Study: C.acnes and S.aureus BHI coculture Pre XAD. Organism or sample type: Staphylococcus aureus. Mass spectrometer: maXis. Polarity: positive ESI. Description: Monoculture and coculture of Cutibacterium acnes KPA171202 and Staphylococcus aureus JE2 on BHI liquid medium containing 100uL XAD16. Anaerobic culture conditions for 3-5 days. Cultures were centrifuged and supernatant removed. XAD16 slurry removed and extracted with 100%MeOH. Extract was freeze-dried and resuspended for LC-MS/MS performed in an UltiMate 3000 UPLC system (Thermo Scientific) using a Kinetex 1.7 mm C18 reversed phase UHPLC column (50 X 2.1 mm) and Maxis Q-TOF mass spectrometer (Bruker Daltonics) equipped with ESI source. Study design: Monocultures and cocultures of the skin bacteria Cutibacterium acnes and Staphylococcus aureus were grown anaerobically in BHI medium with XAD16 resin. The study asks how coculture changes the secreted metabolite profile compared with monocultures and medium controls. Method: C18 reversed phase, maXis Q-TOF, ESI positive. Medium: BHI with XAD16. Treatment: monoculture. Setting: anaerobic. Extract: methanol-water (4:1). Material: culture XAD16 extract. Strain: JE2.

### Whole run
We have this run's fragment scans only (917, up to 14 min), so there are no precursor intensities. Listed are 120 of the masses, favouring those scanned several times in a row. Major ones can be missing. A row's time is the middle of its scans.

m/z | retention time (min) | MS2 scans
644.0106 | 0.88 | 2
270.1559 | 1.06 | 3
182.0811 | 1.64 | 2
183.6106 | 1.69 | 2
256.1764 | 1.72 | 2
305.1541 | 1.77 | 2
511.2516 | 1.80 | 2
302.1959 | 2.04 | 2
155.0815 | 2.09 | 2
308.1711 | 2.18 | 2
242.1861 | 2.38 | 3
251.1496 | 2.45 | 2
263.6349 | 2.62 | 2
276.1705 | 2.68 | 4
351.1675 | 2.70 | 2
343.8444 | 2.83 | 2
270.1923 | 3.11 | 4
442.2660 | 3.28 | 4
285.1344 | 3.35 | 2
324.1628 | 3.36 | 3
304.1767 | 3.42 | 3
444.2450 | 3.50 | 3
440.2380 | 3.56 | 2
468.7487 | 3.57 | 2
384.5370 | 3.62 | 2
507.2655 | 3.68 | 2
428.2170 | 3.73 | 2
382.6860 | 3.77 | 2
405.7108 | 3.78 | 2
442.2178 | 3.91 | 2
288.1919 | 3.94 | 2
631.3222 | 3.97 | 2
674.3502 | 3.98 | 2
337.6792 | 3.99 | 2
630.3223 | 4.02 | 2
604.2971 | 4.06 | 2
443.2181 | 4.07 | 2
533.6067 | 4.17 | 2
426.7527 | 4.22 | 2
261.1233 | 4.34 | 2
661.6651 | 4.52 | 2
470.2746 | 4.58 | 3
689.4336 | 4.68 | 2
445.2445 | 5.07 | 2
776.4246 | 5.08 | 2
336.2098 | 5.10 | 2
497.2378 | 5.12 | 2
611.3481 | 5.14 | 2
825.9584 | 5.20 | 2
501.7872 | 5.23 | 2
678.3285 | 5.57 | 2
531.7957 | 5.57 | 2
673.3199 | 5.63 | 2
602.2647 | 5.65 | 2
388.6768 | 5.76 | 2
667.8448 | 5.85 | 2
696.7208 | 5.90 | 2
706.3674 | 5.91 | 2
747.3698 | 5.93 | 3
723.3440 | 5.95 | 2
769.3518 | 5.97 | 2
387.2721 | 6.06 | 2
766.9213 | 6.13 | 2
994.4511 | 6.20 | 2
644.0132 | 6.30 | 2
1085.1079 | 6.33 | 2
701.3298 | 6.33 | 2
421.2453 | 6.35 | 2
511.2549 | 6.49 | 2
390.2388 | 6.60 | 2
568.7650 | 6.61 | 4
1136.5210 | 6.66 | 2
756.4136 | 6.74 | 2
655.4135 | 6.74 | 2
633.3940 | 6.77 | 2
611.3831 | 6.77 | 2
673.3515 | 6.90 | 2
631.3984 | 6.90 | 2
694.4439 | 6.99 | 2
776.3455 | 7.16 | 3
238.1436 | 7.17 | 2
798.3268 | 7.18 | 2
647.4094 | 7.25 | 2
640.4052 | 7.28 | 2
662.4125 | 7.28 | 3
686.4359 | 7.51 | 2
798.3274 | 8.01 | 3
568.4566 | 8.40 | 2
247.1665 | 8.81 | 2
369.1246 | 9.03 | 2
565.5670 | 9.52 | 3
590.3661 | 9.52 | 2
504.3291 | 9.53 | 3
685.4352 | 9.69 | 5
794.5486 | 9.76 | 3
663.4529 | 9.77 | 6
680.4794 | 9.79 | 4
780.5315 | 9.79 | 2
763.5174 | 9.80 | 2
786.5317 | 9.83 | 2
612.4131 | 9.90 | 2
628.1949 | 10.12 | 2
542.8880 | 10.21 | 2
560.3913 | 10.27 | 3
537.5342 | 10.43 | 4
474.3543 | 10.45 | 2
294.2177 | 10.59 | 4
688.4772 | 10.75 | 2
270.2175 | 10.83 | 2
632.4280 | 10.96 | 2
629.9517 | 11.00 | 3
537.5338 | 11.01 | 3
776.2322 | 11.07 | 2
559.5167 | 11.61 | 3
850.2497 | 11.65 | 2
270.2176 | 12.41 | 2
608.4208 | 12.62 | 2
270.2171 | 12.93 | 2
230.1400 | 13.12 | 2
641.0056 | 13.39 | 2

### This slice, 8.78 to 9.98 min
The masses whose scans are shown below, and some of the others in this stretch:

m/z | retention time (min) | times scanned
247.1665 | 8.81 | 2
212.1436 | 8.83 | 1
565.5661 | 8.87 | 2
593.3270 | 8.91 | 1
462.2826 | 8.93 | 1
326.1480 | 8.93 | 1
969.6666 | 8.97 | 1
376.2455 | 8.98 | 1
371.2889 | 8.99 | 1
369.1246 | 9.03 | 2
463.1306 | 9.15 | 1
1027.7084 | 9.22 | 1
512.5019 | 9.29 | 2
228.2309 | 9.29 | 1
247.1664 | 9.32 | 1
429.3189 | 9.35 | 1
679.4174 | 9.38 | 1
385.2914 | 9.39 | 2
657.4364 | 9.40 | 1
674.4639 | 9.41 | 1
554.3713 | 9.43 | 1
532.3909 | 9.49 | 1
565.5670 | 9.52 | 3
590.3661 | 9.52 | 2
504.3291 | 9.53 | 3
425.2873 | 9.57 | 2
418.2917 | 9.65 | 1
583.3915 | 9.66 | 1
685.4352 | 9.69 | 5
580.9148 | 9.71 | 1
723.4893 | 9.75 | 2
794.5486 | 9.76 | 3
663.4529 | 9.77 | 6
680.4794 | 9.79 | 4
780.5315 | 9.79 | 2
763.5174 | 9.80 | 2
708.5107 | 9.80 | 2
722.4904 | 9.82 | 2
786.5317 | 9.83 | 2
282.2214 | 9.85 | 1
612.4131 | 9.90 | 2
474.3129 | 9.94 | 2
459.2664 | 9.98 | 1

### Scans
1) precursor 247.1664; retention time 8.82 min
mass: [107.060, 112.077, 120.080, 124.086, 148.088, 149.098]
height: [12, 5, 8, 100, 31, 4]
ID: Ion formula probably C12H19N6+. This ion alone may not settle the call. Confidence 0.60.
Peaks:
- m/z 107.060 C6H7N2+
- m/z 124.086 C6H10N3+

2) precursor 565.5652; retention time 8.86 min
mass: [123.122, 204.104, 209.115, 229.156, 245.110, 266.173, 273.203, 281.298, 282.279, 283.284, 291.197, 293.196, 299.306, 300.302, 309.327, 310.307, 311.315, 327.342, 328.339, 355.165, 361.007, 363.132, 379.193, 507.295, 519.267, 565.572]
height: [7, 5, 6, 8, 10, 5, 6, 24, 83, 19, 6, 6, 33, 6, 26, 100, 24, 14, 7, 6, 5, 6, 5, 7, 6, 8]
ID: The ion is C36H73N2O2+. This scan alone may not settle the call.

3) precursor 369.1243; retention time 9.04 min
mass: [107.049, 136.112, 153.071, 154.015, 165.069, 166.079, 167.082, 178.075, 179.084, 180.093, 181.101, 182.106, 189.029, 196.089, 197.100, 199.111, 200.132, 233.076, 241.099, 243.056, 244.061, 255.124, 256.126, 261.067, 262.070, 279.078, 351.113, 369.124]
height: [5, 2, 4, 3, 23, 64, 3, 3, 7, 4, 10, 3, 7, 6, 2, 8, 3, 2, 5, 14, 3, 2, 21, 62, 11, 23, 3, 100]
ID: Likely formula C21H21O4P ([M+H]+, ion C21H22O4P+). Confidence 0.99.
Peaks:
- m/z 107.049 C7H7O+
- m/z 166.079 C13H10+•
- m/z 181.101 C14H13+
- m/z 199.111 C14H15O+
- m/z 256.126 C20H16+•
- m/z 261.067 C14H14O3P+
- m/z 279.078 C14H16O4P+ loss of C7H6
- m/z 369.124 C21H22O4P+ (precursor)
Chance of each structure for C21H21O4P [M+H]+:
- Tri-o-tolyl phosphate, Cc1ccccc1OP(=O)(Oc1ccccc1C)Oc1ccccc1C, p=0.21
- Tris(4-methylphenyl) phosphate, Cc1ccc(OP(=O)(Oc2ccc(C)cc2)Oc2ccc(C)cc2)cc1, p=0.15
- Tri-m-Tolyl Phosphate, Cc1cccc(OP(=O)(Oc2cccc(C)c2)Oc2cccc(C)c2)c1, p=0.11
- Cc1ccc(OP(=O)(Oc2cccc(C)c2)Oc2cccc(C)c2)cc1, p=0.03
- none of these, p=0.50

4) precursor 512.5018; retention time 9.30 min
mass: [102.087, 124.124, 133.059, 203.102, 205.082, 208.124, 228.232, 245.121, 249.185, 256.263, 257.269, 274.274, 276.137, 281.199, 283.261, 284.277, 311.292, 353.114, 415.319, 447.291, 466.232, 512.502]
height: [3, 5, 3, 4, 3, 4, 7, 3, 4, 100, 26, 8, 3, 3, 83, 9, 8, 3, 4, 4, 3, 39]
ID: Ion formula probably C32H66NO3+. This scan alone may not settle the call.

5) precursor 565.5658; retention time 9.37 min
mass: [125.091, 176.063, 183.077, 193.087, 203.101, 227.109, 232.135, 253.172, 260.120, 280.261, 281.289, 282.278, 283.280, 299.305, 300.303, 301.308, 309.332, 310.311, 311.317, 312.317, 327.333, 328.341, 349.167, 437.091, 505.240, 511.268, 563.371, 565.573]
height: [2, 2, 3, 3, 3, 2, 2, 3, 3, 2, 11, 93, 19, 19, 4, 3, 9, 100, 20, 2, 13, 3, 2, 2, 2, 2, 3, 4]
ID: Likely N-[2-(hexadecanoylamino)ethyl]octadecanamide, CCCCCCCCCCCCCCCCCC(=O)NCCNC(=O)CCCCCCCCCCCCCCC or a close isomer (C36H72N2O2, [M+H]+). This scan alone may not settle the call. Confidence 0.74.
Peaks:
- m/z 282.278 C18H36NO+
- m/z 299.305 C18H39N2O+
- m/z 310.311 C20H40NO+
- m/z 565.573 C36H73N2O2+ (precursor)

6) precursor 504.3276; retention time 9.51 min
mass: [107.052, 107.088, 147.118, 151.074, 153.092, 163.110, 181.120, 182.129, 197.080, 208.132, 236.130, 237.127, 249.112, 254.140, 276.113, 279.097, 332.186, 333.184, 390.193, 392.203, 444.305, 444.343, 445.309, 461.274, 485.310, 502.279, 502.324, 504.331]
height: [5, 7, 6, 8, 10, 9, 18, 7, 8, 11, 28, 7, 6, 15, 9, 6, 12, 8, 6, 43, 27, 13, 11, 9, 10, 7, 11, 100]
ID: Ion formula probably C27H47NNaO6+. This scan alone may not settle the call. Confidence 0.76.
Peaks:
- m/z 147.118 C11H15+
- m/z 151.074 C7H12NaO2+
- m/z 163.110 C9H16NaO+
- m/z 181.120 C9H18NaO2+
- m/z 197.080 C10H13O4+
- m/z 208.132 C10H19NNaO2+
- m/z 237.127 C17H17O+
- m/z 249.112 C14H17O4+
- m/z 254.140 C13H20NO4+
- m/z 392.203 C19H31NNaO6+
- m/z 461.274 C24H40NNaO6+•
- m/z 504.331 C27H47NNaO6+ (precursor)

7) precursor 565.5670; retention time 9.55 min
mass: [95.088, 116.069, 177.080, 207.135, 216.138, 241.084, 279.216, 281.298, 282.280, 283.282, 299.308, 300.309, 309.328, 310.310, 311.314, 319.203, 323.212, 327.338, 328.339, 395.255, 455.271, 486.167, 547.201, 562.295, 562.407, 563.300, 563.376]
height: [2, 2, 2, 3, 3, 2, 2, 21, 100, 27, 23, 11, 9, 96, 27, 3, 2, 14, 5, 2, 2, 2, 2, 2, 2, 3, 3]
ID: Likely N-[2-(hexadecanoylamino)ethyl]octadecanamide, CCCCCCCCCCCCCCCCCC(=O)NCCNC(=O)CCCCCCCCCCCCCCC or a close isomer (C36H72N2O2, [M+H]+). This scan alone may not settle the call. Confidence 0.73.
Peaks:
- m/z 282.280 C18H36NO+
- m/z 309.328 C20H41N2+
- m/z 310.310 C20H40NO+
- m/z 327.338 C20H43N2O+

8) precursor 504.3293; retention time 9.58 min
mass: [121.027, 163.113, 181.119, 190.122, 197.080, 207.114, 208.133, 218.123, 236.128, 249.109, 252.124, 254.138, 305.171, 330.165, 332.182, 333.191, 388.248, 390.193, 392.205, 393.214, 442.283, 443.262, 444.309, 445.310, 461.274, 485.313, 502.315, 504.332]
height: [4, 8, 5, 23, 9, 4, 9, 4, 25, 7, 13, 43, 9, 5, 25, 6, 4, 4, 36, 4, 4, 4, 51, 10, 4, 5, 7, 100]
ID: Ion formula probably C27H47NNaO6+. Confidence 0.61.
Peaks:
- m/z 190.122 C12H16NO+
- m/z 197.080 C10H13O4+
- m/z 208.133 C12H18NO2+
- m/z 236.128 C13H18NO3+
- m/z 252.124 C13H18NO4+
- m/z 254.138 C13H20NO4+
- m/z 333.191 C17H28NNaO4+•
- m/z 388.248 C21H35NNaO4+
- m/z 392.205 C19H31NNaO6+
- m/z 444.309 C25H43NNaO4+ loss of C2H4O2
- m/z 504.332 C27H47NNaO6+ (precursor)

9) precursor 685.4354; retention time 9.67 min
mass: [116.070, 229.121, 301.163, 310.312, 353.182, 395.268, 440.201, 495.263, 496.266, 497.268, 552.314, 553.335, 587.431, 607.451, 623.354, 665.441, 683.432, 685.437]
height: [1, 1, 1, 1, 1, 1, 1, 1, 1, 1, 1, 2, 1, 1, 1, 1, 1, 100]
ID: Ion formula probably C42H63NaO4P+. This ion alone may not settle the call.

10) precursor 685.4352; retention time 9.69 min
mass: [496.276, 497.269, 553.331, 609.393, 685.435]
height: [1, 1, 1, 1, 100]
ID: Ion formula probably C42H63NaO4P+. This ion alone may not settle the call.

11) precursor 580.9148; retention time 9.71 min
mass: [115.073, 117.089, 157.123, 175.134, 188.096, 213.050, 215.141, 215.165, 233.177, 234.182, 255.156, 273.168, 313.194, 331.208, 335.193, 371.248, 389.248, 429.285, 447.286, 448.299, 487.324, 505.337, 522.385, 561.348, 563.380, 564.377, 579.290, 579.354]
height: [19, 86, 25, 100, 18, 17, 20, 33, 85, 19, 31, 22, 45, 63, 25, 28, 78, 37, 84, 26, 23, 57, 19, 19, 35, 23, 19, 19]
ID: Low-mass fragments fit 157.123 C9H17O2+.

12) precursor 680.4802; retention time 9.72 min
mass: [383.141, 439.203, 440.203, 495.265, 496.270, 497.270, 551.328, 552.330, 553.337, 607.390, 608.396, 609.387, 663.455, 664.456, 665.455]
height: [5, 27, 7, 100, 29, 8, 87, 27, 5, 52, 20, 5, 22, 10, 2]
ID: [M+NH4]+ of C42H63O4P, probably Tris(2,4-di-tert-butylphenyl)phosphate, CC(C)(C)c1ccc(OP(=O)(Oc2ccc(C(C)(C)C)cc2C(C)(C)C)Oc2ccc(C(C)(C)C)cc2C(C)(C)C)c(C(C)(C)C)c1. Confidence 0.80.
Peaks:
- m/z 383.141 C22H24O4P+
- m/z 439.203 C26H32O4P+
- m/z 495.265 C30H40O4P+
- m/z 551.328 C34H48O4P+
- m/z 607.390 C38H56O4P+ loss of C4H11N
- m/z 663.455 C42H64O4P+ loss of NH3
Chance of each structure for C42H63O4P [M+NH4]+:
- Tris(2,4-di-tert-butylphenyl)phosphate, CC(C)(C)c1ccc(OP(=O)(Oc2ccc(C(C)(C)C)cc2C(C)(C)C)Oc2ccc(C(C)(C)C)cc2C(C)(C)C)c(C(C)(C)C)c1, p=0.80
- none of these, p=0.20

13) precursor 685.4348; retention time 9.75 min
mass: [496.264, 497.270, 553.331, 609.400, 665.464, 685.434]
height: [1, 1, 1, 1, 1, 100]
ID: Ion formula probably C42H63NaO4P+. This ion alone may not settle the call.

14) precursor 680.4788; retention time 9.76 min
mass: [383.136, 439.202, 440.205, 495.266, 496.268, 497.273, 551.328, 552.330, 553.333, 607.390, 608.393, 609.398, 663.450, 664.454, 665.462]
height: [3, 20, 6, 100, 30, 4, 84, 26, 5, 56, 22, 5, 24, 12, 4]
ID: [M+NH4]+ of C42H63O4P, probably Tris(2,4-di-tert-butylphenyl)phosphate, CC(C)(C)c1ccc(OP(=O)(Oc2ccc(C(C)(C)C)cc2C(C)(C)C)Oc2ccc(C(C)(C)C)cc2C(C)(C)C)c(C(C)(C)C)c1. Confidence 0.80. Likely class: Organic phosphoric acids and derivatives.
Peaks:
- m/z 439.202 C26H32O4P+
- m/z 495.266 C30H40O4P+
- m/z 551.328 C34H48O4P+
- m/z 607.390 C38H56O4P+ loss of C4H11N
Chance of each structure for C42H63O4P [M+NH4]+:
- Tris(2,4-di-tert-butylphenyl)phosphate, CC(C)(C)c1ccc(OP(=O)(Oc2ccc(C(C)(C)C)cc2C(C)(C)C)Oc2ccc(C(C)(C)C)cc2C(C)(C)C)c(C(C)(C)C)c1, p=0.80
- none of these, p=0.20

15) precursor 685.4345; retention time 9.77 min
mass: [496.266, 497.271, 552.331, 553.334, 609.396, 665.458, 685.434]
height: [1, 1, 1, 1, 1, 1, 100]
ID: Ion formula probably C42H63NaO4P+. This ion alone may not settle the call.

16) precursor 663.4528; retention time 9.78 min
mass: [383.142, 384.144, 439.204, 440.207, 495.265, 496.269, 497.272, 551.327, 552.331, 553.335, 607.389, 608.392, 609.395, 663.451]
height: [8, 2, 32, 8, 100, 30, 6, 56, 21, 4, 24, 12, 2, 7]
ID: Comes out with scan 12, and together they fit one molecule, C42H63O4P, as [M+NH4]+ there and [M+H]+ here. Putatively Tris(2,4-di-tert-butylphenyl)phosphate (C42H63O4P, [M+H]+): CC(C)(C)c1ccc(OP(=O)(Oc2ccc(C(C)(C)C)cc2C(C)(C)C)Oc2ccc(C(C)(C)C)cc2C(C)(C)C)c(C(C)(C)C)c1.
Peaks:
- m/z 383.142 C22H24O4P+
- m/z 439.204 C26H32O4P+
- m/z 495.265 C30H40O4P+
- m/z 551.327 C34H48O4P+
- m/z 607.389 C38H56O4P+ loss of C4H8
- m/z 663.451 C42H64O4P+ (precursor)

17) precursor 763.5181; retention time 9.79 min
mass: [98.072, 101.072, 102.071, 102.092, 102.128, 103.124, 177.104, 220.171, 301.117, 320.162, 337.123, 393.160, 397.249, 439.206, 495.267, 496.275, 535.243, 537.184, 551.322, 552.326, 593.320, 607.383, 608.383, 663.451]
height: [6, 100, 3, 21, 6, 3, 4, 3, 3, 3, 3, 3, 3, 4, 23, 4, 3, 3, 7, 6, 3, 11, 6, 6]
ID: Low-mass fragments fit 102.128 C6H16N+, 102.092 C5H12NO+, 101.072 C4H9N2O+.

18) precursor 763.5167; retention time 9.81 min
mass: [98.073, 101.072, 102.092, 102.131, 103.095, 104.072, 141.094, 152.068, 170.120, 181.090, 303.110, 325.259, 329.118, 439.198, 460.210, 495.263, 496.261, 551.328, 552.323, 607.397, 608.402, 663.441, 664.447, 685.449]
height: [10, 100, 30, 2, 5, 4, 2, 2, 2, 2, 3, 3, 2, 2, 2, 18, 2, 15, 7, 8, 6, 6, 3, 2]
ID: Low-mass fragments fit 102.092 C5H12NO+, 101.072 C4H9N2O+.

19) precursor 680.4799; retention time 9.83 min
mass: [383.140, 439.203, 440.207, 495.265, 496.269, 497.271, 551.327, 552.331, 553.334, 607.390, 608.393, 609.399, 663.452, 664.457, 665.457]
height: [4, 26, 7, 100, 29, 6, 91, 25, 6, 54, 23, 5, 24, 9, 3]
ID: [M+NH4]+ of C42H63O4P, probably Tris(2,4-di-tert-butylphenyl)phosphate, CC(C)(C)c1ccc(OP(=O)(Oc2ccc(C(C)(C)C)cc2C(C)(C)C)Oc2ccc(C(C)(C)C)cc2C(C)(C)C)c(C(C)(C)C)c1. Confidence 0.80. Likely class: Organic phosphoric acids and derivatives.
Peaks:
- m/z 439.203 C26H32O4P+
- m/z 495.265 C30H40O4P+
- m/z 551.327 C34H48O4P+
- m/z 607.390 C38H56O4P+ loss of C4H11N
- m/z 663.452 C42H64O4P+ loss of NH3
Chance of each structure for C42H63O4P [M+NH4]+:
- Tris(2,4-di-tert-butylphenyl)phosphate, CC(C)(C)c1ccc(OP(=O)(Oc2ccc(C(C)(C)C)cc2C(C)(C)C)Oc2ccc(C(C)(C)C)cc2C(C)(C)C)c(C(C)(C)C)c1, p=0.80
- none of these, p=0.20

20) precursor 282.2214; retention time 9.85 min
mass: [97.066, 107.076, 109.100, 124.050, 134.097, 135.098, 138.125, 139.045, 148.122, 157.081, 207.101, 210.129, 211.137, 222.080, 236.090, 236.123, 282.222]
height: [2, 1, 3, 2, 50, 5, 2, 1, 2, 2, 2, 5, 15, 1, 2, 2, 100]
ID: Likely formula C20H27N ([M+H]+, ion C20H28N+). This scan alone may not settle the call. Confidence 0.81.
Peaks:
- m/z 134.097 C9H12N+
- m/z 210.129 C15H16N+ loss of C5H12
- m/z 282.222 C20H28N+ (precursor)
Chance of each structure for C20H27N [M+H]+:
- N-phenyl-4-(2,4,4-trimethylpentan-2-yl)aniline, CC(C)(C)CC(C)(C)c1ccc(Nc2ccccc2)cc1, p=0.17
- DBDPA, CC(C)(C)c1ccc(Nc2ccc(C(C)(C)C)cc2)cc1, p=0.13
- N-butan-2-yl-2,4,6-trimethyl-N-(4-methylphenyl)aniline, CCC(C)N(c1ccc(C)cc1)c1c(C)cc(C)cc1C, p=0.04
- none of these, p=0.66

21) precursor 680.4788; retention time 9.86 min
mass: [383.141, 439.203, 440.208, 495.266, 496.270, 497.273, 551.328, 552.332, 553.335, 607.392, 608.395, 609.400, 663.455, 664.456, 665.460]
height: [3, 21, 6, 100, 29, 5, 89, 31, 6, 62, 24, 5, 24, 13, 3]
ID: [M+NH4]+ of C42H63O4P, probably Tris(2,4-di-tert-butylphenyl)phosphate, CC(C)(C)c1ccc(OP(=O)(Oc2ccc(C(C)(C)C)cc2C(C)(C)C)Oc2ccc(C(C)(C)C)cc2C(C)(C)C)c(C(C)(C)C)c1. Confidence 0.80. Likely class: Organic phosphoric acids and derivatives.
Peaks:
- m/z 439.203 C26H32O4P+
- m/z 495.266 C30H40O4P+
- m/z 551.328 C34H48O4P+
- m/z 607.392 C38H56O4P+ loss of C4H11N
- m/z 663.455 C42H64O4P+ loss of NH3
Chance of each structure for C42H63O4P [M+NH4]+:
- Tris(2,4-di-tert-butylphenyl)phosphate, CC(C)(C)c1ccc(OP(=O)(Oc2ccc(C(C)(C)C)cc2C(C)(C)C)Oc2ccc(C(C)(C)C)cc2C(C)(C)C)c(C(C)(C)C)c1, p=0.80
- none of these, p=0.20

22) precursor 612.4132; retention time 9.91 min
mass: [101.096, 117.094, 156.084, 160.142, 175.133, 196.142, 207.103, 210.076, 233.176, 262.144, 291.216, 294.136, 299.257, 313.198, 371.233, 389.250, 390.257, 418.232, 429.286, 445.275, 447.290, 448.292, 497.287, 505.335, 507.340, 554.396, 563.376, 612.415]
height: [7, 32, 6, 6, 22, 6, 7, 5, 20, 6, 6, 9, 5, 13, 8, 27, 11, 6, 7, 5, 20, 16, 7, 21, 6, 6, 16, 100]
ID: Low-mass fragments fit 101.096 C6H13O+.

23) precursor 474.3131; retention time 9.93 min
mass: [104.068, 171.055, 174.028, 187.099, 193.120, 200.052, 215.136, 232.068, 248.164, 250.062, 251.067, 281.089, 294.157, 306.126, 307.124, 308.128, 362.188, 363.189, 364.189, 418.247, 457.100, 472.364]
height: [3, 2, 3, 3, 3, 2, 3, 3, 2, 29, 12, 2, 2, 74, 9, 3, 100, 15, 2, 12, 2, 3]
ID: Likely formula C28H44NO3P ([M+H]+, ion C28H45NO3P+). This scan alone may not settle the call. Confidence 0.72.
Peaks:
- m/z 250.062 C12H13NO3P+
- m/z 306.126 C16H21NO3P+
- m/z 362.188 C20H29NO3P+
Chance of each structure for C28H44NO3P [M+H]+:
- CC(C)(C)c1ccc(OP(N)(=O)Oc2ccc(C(C)(C)C)cc2C(C)(C)C)c(C(C)(C)C)c1 (in silico), p=0.11
- none of these, p=0.89

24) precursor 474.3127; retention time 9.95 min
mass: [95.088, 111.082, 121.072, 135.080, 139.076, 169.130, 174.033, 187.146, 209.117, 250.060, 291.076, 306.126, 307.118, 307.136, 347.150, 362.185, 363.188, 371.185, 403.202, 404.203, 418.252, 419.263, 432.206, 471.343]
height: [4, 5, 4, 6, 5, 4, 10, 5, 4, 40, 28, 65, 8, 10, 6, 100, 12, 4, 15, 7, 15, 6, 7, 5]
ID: Ion formula probably C28H45NO3P+. This scan alone may not settle the call.

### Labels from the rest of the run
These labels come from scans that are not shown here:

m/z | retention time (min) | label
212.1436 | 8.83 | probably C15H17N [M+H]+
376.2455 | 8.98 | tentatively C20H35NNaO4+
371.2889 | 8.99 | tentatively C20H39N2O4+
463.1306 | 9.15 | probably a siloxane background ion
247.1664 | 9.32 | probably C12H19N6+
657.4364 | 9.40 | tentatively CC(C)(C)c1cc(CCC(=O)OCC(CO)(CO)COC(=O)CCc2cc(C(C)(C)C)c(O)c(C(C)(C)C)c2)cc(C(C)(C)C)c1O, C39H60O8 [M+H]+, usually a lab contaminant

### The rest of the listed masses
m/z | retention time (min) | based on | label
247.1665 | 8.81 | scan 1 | tentatively C12H19N6+
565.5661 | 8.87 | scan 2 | probably C36H73N2O2+
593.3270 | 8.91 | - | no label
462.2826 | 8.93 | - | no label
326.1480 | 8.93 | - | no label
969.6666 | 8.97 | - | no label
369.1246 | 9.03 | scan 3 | probably C21H21O4P [M+H]+
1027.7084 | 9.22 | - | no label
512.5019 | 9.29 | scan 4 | tentatively C32H66NO3+
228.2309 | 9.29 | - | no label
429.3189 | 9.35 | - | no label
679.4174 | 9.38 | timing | probably [M+Na]+ of the molecule that gives 657.4364 (C39H60O8), usually a lab contaminant
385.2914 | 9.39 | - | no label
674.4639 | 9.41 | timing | probably [M+NH4]+ of the molecule that gives 657.4364 (C39H60O8), usually a lab contaminant
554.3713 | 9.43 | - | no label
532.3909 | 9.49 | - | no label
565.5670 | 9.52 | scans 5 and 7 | likely N-[2-(hexadecanoylamino)ethyl]octadecanamide or an isomer, C36H72N2O2 [M+H]+, usually a lab contaminant
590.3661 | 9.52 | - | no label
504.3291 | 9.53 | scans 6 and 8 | tentatively C27H47NNaO6+
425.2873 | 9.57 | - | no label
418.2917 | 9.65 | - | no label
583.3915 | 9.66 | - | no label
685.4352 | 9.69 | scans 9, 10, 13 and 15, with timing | probably [M+Na]+ of the molecule that gives 663.4529 (putatively Tris(2,4-di-tert-butylphenyl)phosphate), usually a lab contaminant
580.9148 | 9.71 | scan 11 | no label
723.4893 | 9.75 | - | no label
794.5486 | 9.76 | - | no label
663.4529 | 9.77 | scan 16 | putatively Tris(2,4-di-tert-butylphenyl)phosphate, C42H63O4P [M+H]+, usually a lab contaminant
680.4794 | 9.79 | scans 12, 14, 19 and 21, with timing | probably [M+NH4]+ of the molecule that gives 663.4529 (putatively Tris(2,4-di-tert-butylphenyl)phosphate), usually a lab contaminant
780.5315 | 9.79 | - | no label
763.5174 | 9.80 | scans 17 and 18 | no label
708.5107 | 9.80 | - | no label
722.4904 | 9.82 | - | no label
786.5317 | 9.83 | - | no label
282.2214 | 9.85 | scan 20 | probably C20H27N [M+H]+
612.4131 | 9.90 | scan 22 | no label
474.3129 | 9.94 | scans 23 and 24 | probably C28H44NO3P [M+H]+
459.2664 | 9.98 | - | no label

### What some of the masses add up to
- At 9.40 min, 3 masses probably come from one molecule, tentatively CC(C)(C)c1cc(CCC(=O)OCC(CO)(CO)COC(=O)CCc2cc(C(C)(C)C)c(O)c(C(C)(C)C)c2)cc(C(C)(C)C)c1O (C39H60O8), usually a lab contaminant: 657.4364 [M+H]+, 679.4174 [M+Na]+ and 674.4639 [M+NH4]+.
- At 9.77 min, 3 masses probably come from one molecule, putatively Tris(2,4-di-tert-butylphenyl)phosphate (C42H63O4P), usually a lab contaminant: 663.4529 [M+H]+, 685.4352 [M+Na]+ and 680.4794 [M+NH4]+.